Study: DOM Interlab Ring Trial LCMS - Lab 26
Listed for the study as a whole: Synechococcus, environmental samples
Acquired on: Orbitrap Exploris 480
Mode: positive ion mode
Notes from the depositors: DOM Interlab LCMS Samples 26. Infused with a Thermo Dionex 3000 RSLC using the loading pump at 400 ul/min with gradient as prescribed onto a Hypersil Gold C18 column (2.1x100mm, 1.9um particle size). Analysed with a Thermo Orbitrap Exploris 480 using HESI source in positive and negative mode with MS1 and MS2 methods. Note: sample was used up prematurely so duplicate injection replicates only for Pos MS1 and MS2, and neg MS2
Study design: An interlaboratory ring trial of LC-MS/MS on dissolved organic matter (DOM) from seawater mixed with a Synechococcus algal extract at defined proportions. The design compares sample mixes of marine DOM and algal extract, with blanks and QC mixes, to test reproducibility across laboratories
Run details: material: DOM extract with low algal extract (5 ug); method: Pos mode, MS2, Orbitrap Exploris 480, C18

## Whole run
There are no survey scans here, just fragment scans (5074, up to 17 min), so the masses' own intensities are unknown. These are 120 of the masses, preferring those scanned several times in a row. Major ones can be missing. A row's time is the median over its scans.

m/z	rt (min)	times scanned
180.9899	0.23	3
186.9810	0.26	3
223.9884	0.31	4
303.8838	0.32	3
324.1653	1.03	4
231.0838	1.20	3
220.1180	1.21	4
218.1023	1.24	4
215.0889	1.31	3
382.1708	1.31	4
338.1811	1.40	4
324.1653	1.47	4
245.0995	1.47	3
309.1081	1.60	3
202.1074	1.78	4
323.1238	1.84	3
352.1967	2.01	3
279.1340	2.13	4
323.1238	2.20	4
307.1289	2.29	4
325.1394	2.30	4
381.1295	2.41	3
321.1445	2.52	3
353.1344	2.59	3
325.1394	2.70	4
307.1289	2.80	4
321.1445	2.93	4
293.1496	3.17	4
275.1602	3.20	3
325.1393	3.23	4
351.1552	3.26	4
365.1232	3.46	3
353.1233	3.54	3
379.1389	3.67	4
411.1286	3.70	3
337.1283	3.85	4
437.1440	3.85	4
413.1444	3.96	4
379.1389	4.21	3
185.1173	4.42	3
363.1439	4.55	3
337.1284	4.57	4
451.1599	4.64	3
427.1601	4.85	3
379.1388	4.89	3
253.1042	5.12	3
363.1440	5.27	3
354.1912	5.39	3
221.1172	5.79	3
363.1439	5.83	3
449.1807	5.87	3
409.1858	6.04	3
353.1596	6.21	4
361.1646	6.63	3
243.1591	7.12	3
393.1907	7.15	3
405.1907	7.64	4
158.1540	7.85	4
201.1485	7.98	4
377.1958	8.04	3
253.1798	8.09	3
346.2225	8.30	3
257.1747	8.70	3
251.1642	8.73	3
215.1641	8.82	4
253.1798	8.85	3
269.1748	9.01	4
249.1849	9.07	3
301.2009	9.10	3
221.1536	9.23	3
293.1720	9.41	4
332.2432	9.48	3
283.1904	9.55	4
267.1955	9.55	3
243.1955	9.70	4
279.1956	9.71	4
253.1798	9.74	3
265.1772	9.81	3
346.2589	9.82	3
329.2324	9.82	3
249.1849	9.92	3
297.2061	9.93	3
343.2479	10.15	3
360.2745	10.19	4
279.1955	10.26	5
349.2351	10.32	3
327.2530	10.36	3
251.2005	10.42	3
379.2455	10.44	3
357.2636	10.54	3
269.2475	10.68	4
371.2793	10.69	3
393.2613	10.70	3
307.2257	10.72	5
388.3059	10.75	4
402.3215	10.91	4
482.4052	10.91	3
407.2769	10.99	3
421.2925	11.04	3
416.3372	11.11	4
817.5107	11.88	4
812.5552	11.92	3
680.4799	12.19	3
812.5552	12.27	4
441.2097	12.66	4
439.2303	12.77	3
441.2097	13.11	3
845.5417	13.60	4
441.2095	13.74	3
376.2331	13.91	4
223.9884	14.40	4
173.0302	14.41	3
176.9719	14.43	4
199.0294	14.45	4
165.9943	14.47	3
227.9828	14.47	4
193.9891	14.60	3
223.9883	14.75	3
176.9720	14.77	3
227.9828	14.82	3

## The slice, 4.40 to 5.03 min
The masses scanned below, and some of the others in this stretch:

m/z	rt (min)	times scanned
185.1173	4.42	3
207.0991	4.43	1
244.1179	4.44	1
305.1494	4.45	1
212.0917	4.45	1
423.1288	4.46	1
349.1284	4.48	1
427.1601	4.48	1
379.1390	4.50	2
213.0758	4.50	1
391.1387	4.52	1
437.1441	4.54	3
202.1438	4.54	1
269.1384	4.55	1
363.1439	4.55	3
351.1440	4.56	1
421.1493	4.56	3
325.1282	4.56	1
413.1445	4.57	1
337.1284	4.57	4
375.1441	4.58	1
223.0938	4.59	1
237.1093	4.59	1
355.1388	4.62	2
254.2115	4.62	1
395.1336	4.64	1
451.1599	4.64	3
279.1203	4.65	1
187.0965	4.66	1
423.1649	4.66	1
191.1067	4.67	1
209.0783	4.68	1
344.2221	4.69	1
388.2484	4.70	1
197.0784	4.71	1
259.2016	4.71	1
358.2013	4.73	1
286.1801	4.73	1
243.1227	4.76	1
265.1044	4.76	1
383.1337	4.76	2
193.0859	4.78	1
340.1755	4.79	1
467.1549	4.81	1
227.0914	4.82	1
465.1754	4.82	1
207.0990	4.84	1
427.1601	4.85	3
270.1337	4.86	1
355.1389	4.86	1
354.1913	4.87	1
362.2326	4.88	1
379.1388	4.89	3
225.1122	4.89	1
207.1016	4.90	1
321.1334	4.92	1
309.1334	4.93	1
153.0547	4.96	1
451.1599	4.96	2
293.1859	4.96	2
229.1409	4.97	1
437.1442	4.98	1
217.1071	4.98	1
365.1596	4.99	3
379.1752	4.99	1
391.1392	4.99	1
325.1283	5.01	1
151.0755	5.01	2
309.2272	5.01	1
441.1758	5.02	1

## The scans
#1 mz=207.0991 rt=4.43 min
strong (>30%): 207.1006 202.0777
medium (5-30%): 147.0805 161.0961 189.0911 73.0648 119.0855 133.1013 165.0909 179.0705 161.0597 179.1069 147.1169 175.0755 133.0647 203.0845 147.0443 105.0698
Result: Best ion formula, uncertain: C10H16NaO3+.

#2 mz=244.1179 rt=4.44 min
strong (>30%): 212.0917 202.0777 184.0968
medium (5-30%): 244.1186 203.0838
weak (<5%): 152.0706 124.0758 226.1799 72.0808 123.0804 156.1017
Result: Likely formula C11H17NO5 ([M+H]+, ion C11H18NO5+). A better scan would help confirm this.
Annotated peaks: 152.0706: C8H10NO2+ (loss of C3H8O3) | 184.0968: C9H14NO3+ (loss of C2H4O2) | 212.0917: C10H14NO4+ (loss of CH4O) | 244.1186: C11H18NO5+ precursor

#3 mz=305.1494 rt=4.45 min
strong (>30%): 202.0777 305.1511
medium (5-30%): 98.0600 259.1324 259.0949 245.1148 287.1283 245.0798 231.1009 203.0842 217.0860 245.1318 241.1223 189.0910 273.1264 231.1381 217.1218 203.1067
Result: Best ion formula, uncertain: C16H21N2O4+. A better scan would help confirm this.

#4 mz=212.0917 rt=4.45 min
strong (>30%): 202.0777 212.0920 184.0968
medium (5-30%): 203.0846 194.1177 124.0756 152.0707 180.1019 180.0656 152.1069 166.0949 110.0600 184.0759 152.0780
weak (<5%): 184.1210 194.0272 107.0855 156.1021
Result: Best ion formula, uncertain: C10H14NO4+. This spectrum alone may not be enough to confirm it.

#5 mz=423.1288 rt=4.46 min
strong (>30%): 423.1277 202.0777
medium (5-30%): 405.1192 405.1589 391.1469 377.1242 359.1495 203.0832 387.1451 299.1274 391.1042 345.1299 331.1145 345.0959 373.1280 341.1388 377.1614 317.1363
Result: Mass differences fit H2O to 405.1192, CH2O2 to 377.1242.

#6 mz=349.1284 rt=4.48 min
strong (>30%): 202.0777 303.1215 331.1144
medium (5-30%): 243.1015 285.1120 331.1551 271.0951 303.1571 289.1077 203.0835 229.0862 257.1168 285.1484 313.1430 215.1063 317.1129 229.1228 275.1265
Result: Likely formula C18H20O7 ([M+H]+, ion C18H21O7+).
Annotated peaks: 215.1063: C14H15O2+ (loss of C4H6O5) | 229.0862: C14H13O3+ (loss of C4H8O4) | 229.1228: C15H17O2+ (loss of C3H4O5) | 243.1015: C15H15O3+ (loss of C3H6O4) | 257.1168: C16H17O3+ (loss of C2H4O4) | 285.1120: C17H17O4+ (loss of CH2O2 + H2O) | 289.1077: C16H17O5+ (loss of C2H4O2)

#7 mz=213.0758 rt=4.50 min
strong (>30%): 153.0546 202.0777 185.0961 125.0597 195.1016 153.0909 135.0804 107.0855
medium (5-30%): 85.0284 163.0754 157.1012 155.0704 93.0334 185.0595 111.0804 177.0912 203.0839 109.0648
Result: Best ion formula, uncertain: C10H13O5+.
Annotated peaks: 85.0284: C4H5O2+ (loss of C6H8O3) | 93.0334: C6H5O+ (loss of C4H8O4) | 107.0855: C8H11+ (loss of C2H2O5) | 109.0648: C7H9O+ (loss of C3H4O4) | 111.0804: C7H11O+ (loss of C3H2O4) | 125.0597: C7H9O2+ (loss of C3H4O3) | 135.0804: C9H11O+ (loss of CH2O4) | 153.0546: C8H9O3+ (loss of C2H4O2) | 155.0704: C8H11O3+ (loss of C2H2O2)

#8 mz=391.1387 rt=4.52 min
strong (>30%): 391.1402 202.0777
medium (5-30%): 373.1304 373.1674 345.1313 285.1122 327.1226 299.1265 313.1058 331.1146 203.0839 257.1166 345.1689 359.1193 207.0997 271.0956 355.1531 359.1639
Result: Best ion formula, uncertain: C20H23O8+. May be an in-source fragment.
Annotated peaks: 257.1166: C16H17O3+ (loss of C4H6O5) | 271.0956: C16H15O4+ (loss of C4H8O4) | 285.1122: C17H17O4+ (loss of C3H6O4) | 327.1226: C19H19O5+ (loss of CH2O2 + H2O) | 391.1402: C20H23O8+ precursor

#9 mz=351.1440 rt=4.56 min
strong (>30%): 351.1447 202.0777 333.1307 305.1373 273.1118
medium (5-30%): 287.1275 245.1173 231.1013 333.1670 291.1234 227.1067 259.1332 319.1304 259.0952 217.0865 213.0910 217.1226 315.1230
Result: Likely formula C18H22O7 ([M+H]+, ion C18H23O7+).
Annotated peaks: 213.0910: C14H13O2+ (loss of C4H10O5) | 217.0865: C13H13O3+ (loss of C5H10O4) | 217.1226: C14H17O2+ (loss of C4H6O5) | 227.1067: C15H15O2+ (loss of C3H8O5) | 231.1013: C14H15O3+ (loss of C4H8O4) | 245.1173: C15H17O3+ (loss of C3H6O4) | 259.1332: C16H19O3+ (loss of C2H4O4) | 273.1118: C16H17O4+ (loss of C2H6O3) | 287.1275: C17H19O4+ (loss of CH2O2 + H2O) | 291.1234: C16H19O5+ (loss of C2H4O2) | 315.1230: C18H19O5+ (loss of 2 H2O) | 351.1447: C18H23O7+ precursor

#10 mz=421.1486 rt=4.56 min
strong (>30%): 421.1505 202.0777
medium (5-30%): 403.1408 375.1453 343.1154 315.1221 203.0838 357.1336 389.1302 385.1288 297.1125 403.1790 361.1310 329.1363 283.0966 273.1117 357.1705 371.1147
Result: Likely formula C21H24O9 ([M+H]+, ion C21H25O9+).
Annotated peaks: 273.1117: C16H17O4+ (loss of C5H8O5) | 283.0966: C17H15O4+ (loss of C4H10O5) | 297.1125: C18H17O4+ (loss of C3H8O5) | 315.1221: C18H19O5+ (loss of C3H6O4) | 357.1336: C20H21O6+ (loss of CH2O2 + H2O) | 385.1288: C21H21O7+ (loss of 2 H2O) | 421.1505: C21H25O9+ precursor

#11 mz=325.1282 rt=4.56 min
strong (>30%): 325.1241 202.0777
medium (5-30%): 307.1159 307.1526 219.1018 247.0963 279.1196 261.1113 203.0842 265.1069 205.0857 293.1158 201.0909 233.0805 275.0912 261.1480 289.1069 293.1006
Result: Mass differences fit 2 H2O to 289.1069, C2H4O2 to 265.1069, CH2O2 + H2O to 261.1113. Ranked ion formulas (unconfirmed): C16H21O7+ 0.79. Top candidate: [M+H]+ of C16H20O7. Assuming C16H21O7+: peaks explained: 289.1069 C16H17O5+, 275.0912 C15H15O5+, 265.1069 C14H17O5+, 261.1113 C15H17O4+, 247.0963 C14H15O4+, 233.0805 C13H13O4+, 219.1018 C13H15O3+, 205.0857 C12H13O3+, 201.0909 C13H13O2+.

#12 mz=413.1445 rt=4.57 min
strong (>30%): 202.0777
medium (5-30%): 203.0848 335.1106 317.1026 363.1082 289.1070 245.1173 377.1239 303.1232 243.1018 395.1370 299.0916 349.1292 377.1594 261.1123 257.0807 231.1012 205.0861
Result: Likely formula C19H24O10 ([M+H]+, ion C19H25O10+).
Annotated peaks: 205.0861: C12H13O3+ | 231.1012: C14H15O3+ (loss of C5H10O7) | 243.1018: C15H15O3+ (loss of C4H10O7) | 245.1173: C15H17O3+ (loss of C4H8O7) | 261.1123: C15H17O4+ (loss of C4H8O6) | 289.1070: C16H17O5+ (loss of C3H8O5) | 299.0916: C17H15O5+ | 303.1232: C17H19O5+ (loss of C2H6O5) | 317.1026: C17H17O6+ | 349.1292: C18H21O7+ (loss of CH2O2 + H2O) | 363.1082: C18H19O8+ | 377.1239: C19H21O8+ (loss of 2 H2O)

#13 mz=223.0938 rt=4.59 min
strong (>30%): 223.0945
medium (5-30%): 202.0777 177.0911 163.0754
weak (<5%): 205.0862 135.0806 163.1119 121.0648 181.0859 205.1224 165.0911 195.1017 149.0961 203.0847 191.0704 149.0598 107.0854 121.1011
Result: Likely formula C10H16O4 ([M+Na]+, ion C10H16NaO4+).

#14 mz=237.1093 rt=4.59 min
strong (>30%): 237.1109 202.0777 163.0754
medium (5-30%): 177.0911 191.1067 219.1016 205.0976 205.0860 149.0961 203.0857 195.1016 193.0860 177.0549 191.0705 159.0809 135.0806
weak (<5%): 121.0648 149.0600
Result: No confident match or formula.

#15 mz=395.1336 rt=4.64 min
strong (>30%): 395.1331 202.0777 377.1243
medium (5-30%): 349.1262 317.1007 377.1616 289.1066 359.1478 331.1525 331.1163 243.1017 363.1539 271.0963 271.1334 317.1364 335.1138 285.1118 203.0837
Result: Likely formula C19H22O9 ([M+H]+, ion C19H23O9+).
Annotated peaks: 243.1017: C15H15O3+ (loss of C4H8O6) | 271.0963: C16H15O4+ (loss of C3H8O5) | 271.1334: C17H19O3+ (loss of C2H4O6) | 285.1118: C17H17O4+ (loss of C2H6O5) | 289.1066: C16H17O5+ (loss of C3H6O4) | 395.1331: C19H23O9+ precursor

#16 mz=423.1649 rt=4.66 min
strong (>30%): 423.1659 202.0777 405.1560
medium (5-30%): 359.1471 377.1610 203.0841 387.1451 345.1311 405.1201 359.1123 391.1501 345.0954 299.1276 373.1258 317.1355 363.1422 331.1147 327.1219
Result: Likely formula C21H26O9 ([M+H]+, ion C21H27O9+).

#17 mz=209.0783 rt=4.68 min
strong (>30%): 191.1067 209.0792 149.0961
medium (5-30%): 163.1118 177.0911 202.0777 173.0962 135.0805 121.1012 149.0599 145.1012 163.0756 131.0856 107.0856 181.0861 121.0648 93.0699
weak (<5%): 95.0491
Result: Best ion formula, uncertain: C9H14NaO4+. Some main peaks are unassigned, so the spectrum may be mixed.

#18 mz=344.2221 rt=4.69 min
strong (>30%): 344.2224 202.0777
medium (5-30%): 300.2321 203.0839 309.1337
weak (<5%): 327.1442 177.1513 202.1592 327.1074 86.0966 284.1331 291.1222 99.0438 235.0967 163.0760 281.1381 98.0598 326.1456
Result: Ion formula C21H30NO3+; adduct and structure open. A better scan would help confirm this.

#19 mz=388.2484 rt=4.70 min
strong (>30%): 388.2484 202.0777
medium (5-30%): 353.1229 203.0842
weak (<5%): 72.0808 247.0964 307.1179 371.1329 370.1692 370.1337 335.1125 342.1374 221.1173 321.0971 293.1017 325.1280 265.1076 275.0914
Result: Fragments with one fitting formula: 72.0808 C4H10N+.

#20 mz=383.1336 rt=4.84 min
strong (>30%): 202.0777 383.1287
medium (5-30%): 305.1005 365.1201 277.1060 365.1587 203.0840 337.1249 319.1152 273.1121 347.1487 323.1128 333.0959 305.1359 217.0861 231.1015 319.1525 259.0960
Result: Mass differences fit C2H4O2 to 323.1128. Ranked ion formulas (unconfirmed): C18H23O9+ 0.54. Top candidate: [M+H]+ of C18H22O9. Assuming C18H23O9+: fragments: 333.0959 C17H17O7+, 323.1128 C16H19O7+, 277.1060 C15H17O5+, 273.1121 C16H17O4+, 259.0960 C15H15O4+, 231.1015 C14H15O3+, 217.0861 C13H13O3+.

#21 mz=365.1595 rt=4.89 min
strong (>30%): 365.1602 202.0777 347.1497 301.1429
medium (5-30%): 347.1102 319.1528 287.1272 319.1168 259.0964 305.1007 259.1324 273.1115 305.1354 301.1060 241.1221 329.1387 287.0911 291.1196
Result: Ion formula C19H25O7+; adduct and structure open.
Annotated peaks: 241.1221: C16H17O2+ (loss of C3H8O5) | 259.0964: C15H15O4+ (loss of C4H10O3) | 259.1324: C16H19O3+ (loss of C3H6O4) | 273.1115: C16H17O4+ (loss of C3H8O3) | 287.0911: C16H15O5+ | 287.1272: C17H19O4+ (loss of C2H6O3) | 301.1060: C17H17O5+ | 301.1429: C18H21O4+ (loss of CH2O2 + H2O) | 319.1168: C17H19O6+ (loss of C2H6O) | 329.1387: C19H21O5+ (loss of 2 H2O) | 347.1497: C19H23O6+ (loss of H2O) | 365.1602: C19H25O7+ precursor

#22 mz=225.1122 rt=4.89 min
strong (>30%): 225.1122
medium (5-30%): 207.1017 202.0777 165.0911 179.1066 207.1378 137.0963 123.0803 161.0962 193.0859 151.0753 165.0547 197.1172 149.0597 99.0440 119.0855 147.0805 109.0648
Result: Likely formula C12H16O4 ([M+H]+, ion C12H17O4+).
Annotated peaks: 99.0440: C5H7O2+ (loss of C7H10O2) | 109.0648: C7H9O+ (loss of C5H8O3) | 119.0855: C9H11+ (loss of C3H6O4) | 137.0963: C9H13O+ (loss of C3H4O3) | 147.0805: C10H11O+ (loss of C2H6O3) | 149.0597: C9H9O2+ (loss of C3H8O2) | 151.0753: C9H11O2+ (loss of C3H6O2) | 161.0962: C11H13O+ (loss of CH2O2 + H2O) | 165.0547: C9H9O3+ (loss of C3H8O) | 165.0911: C10H13O2+ (loss of C2H4O2) | 179.1066: C11H15O2+ (loss of CH2O2) | 193.0859: C11H13O3+ (loss of CH4O) | 197.1172: C11H17O3+ (loss of CO) | 207.1017: C12H15O3+ (loss of H2O) | 225.1122: C12H17O4+ precursor

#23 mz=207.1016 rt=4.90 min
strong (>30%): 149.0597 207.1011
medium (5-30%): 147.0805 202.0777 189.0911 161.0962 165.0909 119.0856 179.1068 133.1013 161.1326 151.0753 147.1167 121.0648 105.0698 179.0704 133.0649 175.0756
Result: Appears at about the same time as scan 22, and the two masses fit one molecule, C12H16O4, as [M+H]+ there and [M+H-H2O]+ here. That would make the ion C12H15O3+.
Annotated peaks: 105.0698: C8H9+ (loss of C4H6O3) | 119.0856: C9H11+ (loss of C3H4O3) | 121.0648: C8H9O+ (loss of C4H6O2) | 133.0649: C9H9O+ (loss of C3H6O2) | 133.1013: C10H13+ (loss of C2H2O3) | 147.0805: C10H11O+ (loss of C2H4O2) | 149.0597: C9H9O2+ (loss of C3H6O) | 151.0753: C9H11O2+ (loss of C3H4O) | 161.0962: C11H13O+ (loss of CH2O2) | 165.0909: C10H13O2+ (loss of C2H2O) | 175.0756: C11H11O2+ (loss of CH4O) | 179.0704: C10H11O3+ (loss of C2H4) | 179.1068: C11H15O2+ (loss of CO) | 189.0911: C12H13O2+ (loss of H2O) | 207.1011: C12H15O3+ precursor

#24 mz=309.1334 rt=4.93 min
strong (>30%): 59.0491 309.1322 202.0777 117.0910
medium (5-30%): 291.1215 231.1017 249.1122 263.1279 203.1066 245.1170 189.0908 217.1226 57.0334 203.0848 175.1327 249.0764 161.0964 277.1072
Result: Likely formula C16H20O6 ([M+H]+, ion C16H21O6+).
Annotated peaks: 57.0334: C3H5O+ | 59.0491: C3H7O+ | 117.0910: C6H13O2+ (loss of C10H8O4) | 161.0964: C11H13O+ (loss of C5H8O5) | 189.0908: C12H13O2+ (loss of C4H8O4) | 203.1066: C13H15O2+ (loss of C3H6O4) | 217.1226: C14H17O2+ (loss of C2H4O4) | 231.1017: C14H15O3+ (loss of C2H6O3) | 245.1170: C15H17O3+ (loss of CH2O2 + H2O) | 249.0764: C13H13O5+ (loss of C3H8O) | 249.1122: C14H17O4+ (loss of C2H4O2) | 263.1279: C15H19O4+ (loss of CH2O2) | 277.1072: C15H17O5+ (loss of CH4O) | 309.1322: C16H21O6+ precursor

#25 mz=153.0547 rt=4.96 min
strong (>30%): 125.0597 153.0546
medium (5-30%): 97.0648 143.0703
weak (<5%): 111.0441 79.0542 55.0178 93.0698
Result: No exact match. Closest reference: 4-Methylcatechol, Cc1ccc(O)c(O)c1 ([M+H]+ 125.0597), shifted by +27.9949 (+CO). Ion C8H9O3+, neutral C8H8O3. The scaffold is a hypothesis.
Annotated peaks: 55.0178: C3H3O+ (loss of C5H6O2) | 79.0542: C6H7+ (loss of C2H2O3) | 97.0648: C6H9O+ (loss of C2O2) | 111.0441: C6H7O2+ (loss of C2H2O) | 125.0597: C7H9O2+ (loss of CO) | 153.0546: C8H9O3+ precursor

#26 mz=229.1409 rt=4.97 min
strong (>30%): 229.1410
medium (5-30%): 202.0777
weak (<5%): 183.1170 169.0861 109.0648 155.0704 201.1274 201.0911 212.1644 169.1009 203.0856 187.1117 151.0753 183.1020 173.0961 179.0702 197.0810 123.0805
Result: Fragments with one fitting formula: 169.0861 C9H13O3+, 155.0704 C8H11O3+.

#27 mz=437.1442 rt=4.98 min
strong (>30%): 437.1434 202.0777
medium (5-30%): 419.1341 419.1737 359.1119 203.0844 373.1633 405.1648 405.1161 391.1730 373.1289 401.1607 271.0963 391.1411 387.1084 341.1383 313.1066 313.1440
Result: Best ion formula, uncertain: C21H25O10+.
Annotated peaks: 271.0963: C16H15O4+ (loss of C5H10O6) | 313.1066: C18H17O5+ (loss of C3H8O5) | 313.1440: C19H21O4+ (loss of C2H4O6) | 341.1383: C20H21O5+ (loss of CH4O5) | 359.1119: C19H19O7+ (loss of C2H6O3) | 373.1289: C20H21O7+ (loss of CH2O2 + H2O) | 387.1084: C20H19O8+ | 419.1341: C21H23O9+ (loss of H2O) | 437.1434: C21H25O10+ precursor

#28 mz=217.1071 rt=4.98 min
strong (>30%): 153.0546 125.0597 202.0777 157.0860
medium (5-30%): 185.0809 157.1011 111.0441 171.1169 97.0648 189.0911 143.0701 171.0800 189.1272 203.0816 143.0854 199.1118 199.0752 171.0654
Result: Likely formula C10H16O5 ([M+H]+, ion C10H17O5+).
Candidates for C10H16O5 [M+H]+, with the chance of each: dimethyl 4-oxooctanedioate, COC(=O)CCCC(=O)CCC(=O)OC (0.06) | dimethyl 3-acetylhexanedioate, COC(=O)CCC(CC(=O)OC)C(C)=O (0.04) | not listed (0.90)
Annotated peaks: 97.0648: C6H9O+ (loss of C4H8O4) | 111.0441: C6H7O2+ (loss of C4H10O3) | 125.0597: C7H9O2+ (loss of C3H8O3) | 143.0701: C7H11O3+ (loss of C3H6O2) | 153.0546: C8H9O3+ | 157.0860: C8H13O3+ (loss of C2H4O2) | 171.0654: C8H11O4+ (loss of C2H6O) | 185.0809: C9H13O4+ (loss of CH4O)

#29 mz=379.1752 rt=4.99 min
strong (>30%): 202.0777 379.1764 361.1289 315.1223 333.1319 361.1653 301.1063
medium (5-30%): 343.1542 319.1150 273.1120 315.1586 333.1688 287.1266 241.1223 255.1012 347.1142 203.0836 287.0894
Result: Likely formula C20H26O7 ([M+H]+, ion C20H27O7+).
Annotated peaks: 241.1223: C16H17O2+ (loss of C4H10O5) | 273.1120: C16H17O4+ (loss of C4H10O3) | 301.1063: C17H17O5+ | 315.1223: C18H19O5+ | 315.1586: C19H23O4+ (loss of CH2O2 + H2O) | 333.1688: C19H25O5+ (loss of CH2O2) | 343.1542: C20H23O5+ (loss of 2 H2O) | 361.1653: C20H25O6+ (loss of H2O) | 379.1764: C20H27O7+ precursor

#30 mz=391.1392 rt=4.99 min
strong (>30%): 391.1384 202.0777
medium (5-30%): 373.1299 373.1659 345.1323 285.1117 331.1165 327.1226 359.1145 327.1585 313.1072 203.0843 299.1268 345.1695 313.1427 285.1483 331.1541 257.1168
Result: Ion formula C20H23O8+; adduct and structure open.
Annotated peaks: 257.1168: C16H17O3+ (loss of C4H6O5) | 285.1117: C17H17O4+ (loss of C3H6O4) | 285.1483: C18H21O3+ (loss of C2H2O5) | 299.1268: C18H19O4+ (loss of C2H4O4) | 313.1072: C18H17O5+ (loss of C2H6O3) | 313.1427: C19H21O4+ (loss of CH2O4) | 327.1226: C19H19O5+ (loss of CH2O2 + H2O) | 345.1323: C19H21O6+ (loss of CH2O2) | 391.1384: C20H23O8+ precursor

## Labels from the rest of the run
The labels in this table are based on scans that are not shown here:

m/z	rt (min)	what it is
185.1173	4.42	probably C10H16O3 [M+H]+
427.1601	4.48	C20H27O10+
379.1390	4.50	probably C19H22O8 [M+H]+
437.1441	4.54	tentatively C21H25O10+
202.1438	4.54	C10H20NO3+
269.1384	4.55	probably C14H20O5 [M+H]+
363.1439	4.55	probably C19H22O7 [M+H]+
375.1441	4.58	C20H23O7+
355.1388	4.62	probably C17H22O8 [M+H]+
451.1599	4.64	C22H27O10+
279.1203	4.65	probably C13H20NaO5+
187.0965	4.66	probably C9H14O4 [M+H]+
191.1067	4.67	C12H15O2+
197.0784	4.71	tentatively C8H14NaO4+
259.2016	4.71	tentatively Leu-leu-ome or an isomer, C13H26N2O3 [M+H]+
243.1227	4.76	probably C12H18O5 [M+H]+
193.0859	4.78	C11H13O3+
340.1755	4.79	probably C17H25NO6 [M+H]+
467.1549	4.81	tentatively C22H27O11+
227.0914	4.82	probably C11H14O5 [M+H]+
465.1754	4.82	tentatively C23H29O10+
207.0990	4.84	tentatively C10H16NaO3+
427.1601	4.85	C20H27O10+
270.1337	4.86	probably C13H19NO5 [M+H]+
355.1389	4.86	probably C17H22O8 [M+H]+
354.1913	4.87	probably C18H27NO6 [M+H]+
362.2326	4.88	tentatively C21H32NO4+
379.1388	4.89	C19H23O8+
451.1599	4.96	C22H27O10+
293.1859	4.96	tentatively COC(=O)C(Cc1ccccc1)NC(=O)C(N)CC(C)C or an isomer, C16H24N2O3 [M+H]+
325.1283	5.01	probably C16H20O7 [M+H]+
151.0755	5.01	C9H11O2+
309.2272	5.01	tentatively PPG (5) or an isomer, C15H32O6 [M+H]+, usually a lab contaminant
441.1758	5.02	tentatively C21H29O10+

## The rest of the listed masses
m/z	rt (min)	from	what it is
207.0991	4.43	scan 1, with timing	probably [M+Na]+ of the molecule that gives 185.1173 (C10H16O3)
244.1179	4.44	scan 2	probably C11H17NO5 [M+H]+
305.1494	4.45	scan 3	tentatively C16H21N2O4+
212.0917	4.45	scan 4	tentatively C10H14NO4+
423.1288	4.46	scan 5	unassigned
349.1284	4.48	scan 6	probably C18H20O7 [M+H]+
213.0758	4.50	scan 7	tentatively C10H13O5+
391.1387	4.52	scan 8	tentatively C20H23O8+
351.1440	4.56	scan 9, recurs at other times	probably C18H22O7 [M+H]+ (perhaps background, or a peak's tail)
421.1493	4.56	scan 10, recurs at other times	probably C21H24O9 [M+H]+ (perhaps background, or a peak's tail)
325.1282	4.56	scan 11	unassigned
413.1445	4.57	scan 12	probably C19H24O10 [M+H]+
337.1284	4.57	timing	probably [M+H-H2O]+ of the molecule that gives 355.1388 (C17H22O8)
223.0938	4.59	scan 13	probably C10H16O4 [M+Na]+
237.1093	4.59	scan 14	unassigned
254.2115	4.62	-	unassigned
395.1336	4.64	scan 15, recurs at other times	probably C19H22O9 [M+H]+ (perhaps background, or a peak's tail)
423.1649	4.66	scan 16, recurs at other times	probably C21H26O9 [M+H]+ (perhaps background, or a peak's tail)
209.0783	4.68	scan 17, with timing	probably [M+Na]+ of the molecule that gives 187.0965 (C9H14O4)
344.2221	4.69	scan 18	probably C21H30NO3+
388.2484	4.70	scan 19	unassigned
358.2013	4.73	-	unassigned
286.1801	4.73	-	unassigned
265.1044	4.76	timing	probably [M+Na]+ of the molecule that gives 243.1227 (C12H18O5)
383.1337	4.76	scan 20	unassigned
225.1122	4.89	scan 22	probably C12H16O4 [M+H]+
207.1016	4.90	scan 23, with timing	probably [M+H-H2O]+ of the molecule that gives 225.1122 (C12H16O4)
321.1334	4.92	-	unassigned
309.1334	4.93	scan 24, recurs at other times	probably C16H20O6 [M+H]+ (perhaps background, or a peak's tail)
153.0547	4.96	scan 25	probably C8H8O3 [M+H]+
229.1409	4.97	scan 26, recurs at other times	unassigned (perhaps background, or a peak's tail)
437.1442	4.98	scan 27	tentatively C21H25O10+
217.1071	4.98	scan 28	probably C10H16O5 [M+H]+
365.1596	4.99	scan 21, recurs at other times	C19H25O7+ (perhaps background, or a peak's tail)
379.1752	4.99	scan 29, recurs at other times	probably C20H26O7 [M+H]+ (perhaps background, or a peak's tail)
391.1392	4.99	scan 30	C20H23O8+

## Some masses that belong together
- At 4.42 min, 2 masses probably come from one molecule, C10H16O3: 185.1173 [M+H]+ and 207.0991 [M+Na]+.
- At 4.62 min, 2 masses probably come from one molecule, C17H22O8: 355.1388 [M+H]+ and 337.1284 [M+H-H2O]+.
- At 4.66 min, 2 masses probably come from one molecule, C9H14O4: 187.0965 [M+H]+ and 209.0783 [M+Na]+.
- At 4.76 min, 2 masses probably come from one molecule, C12H18O5: 243.1227 [M+H]+ and 265.1044 [M+Na]+.
- At 4.89 min, 2 masses probably come from one molecule, C12H16O4: 225.1122 [M+H]+ and 207.1016 [M+H-H2O]+.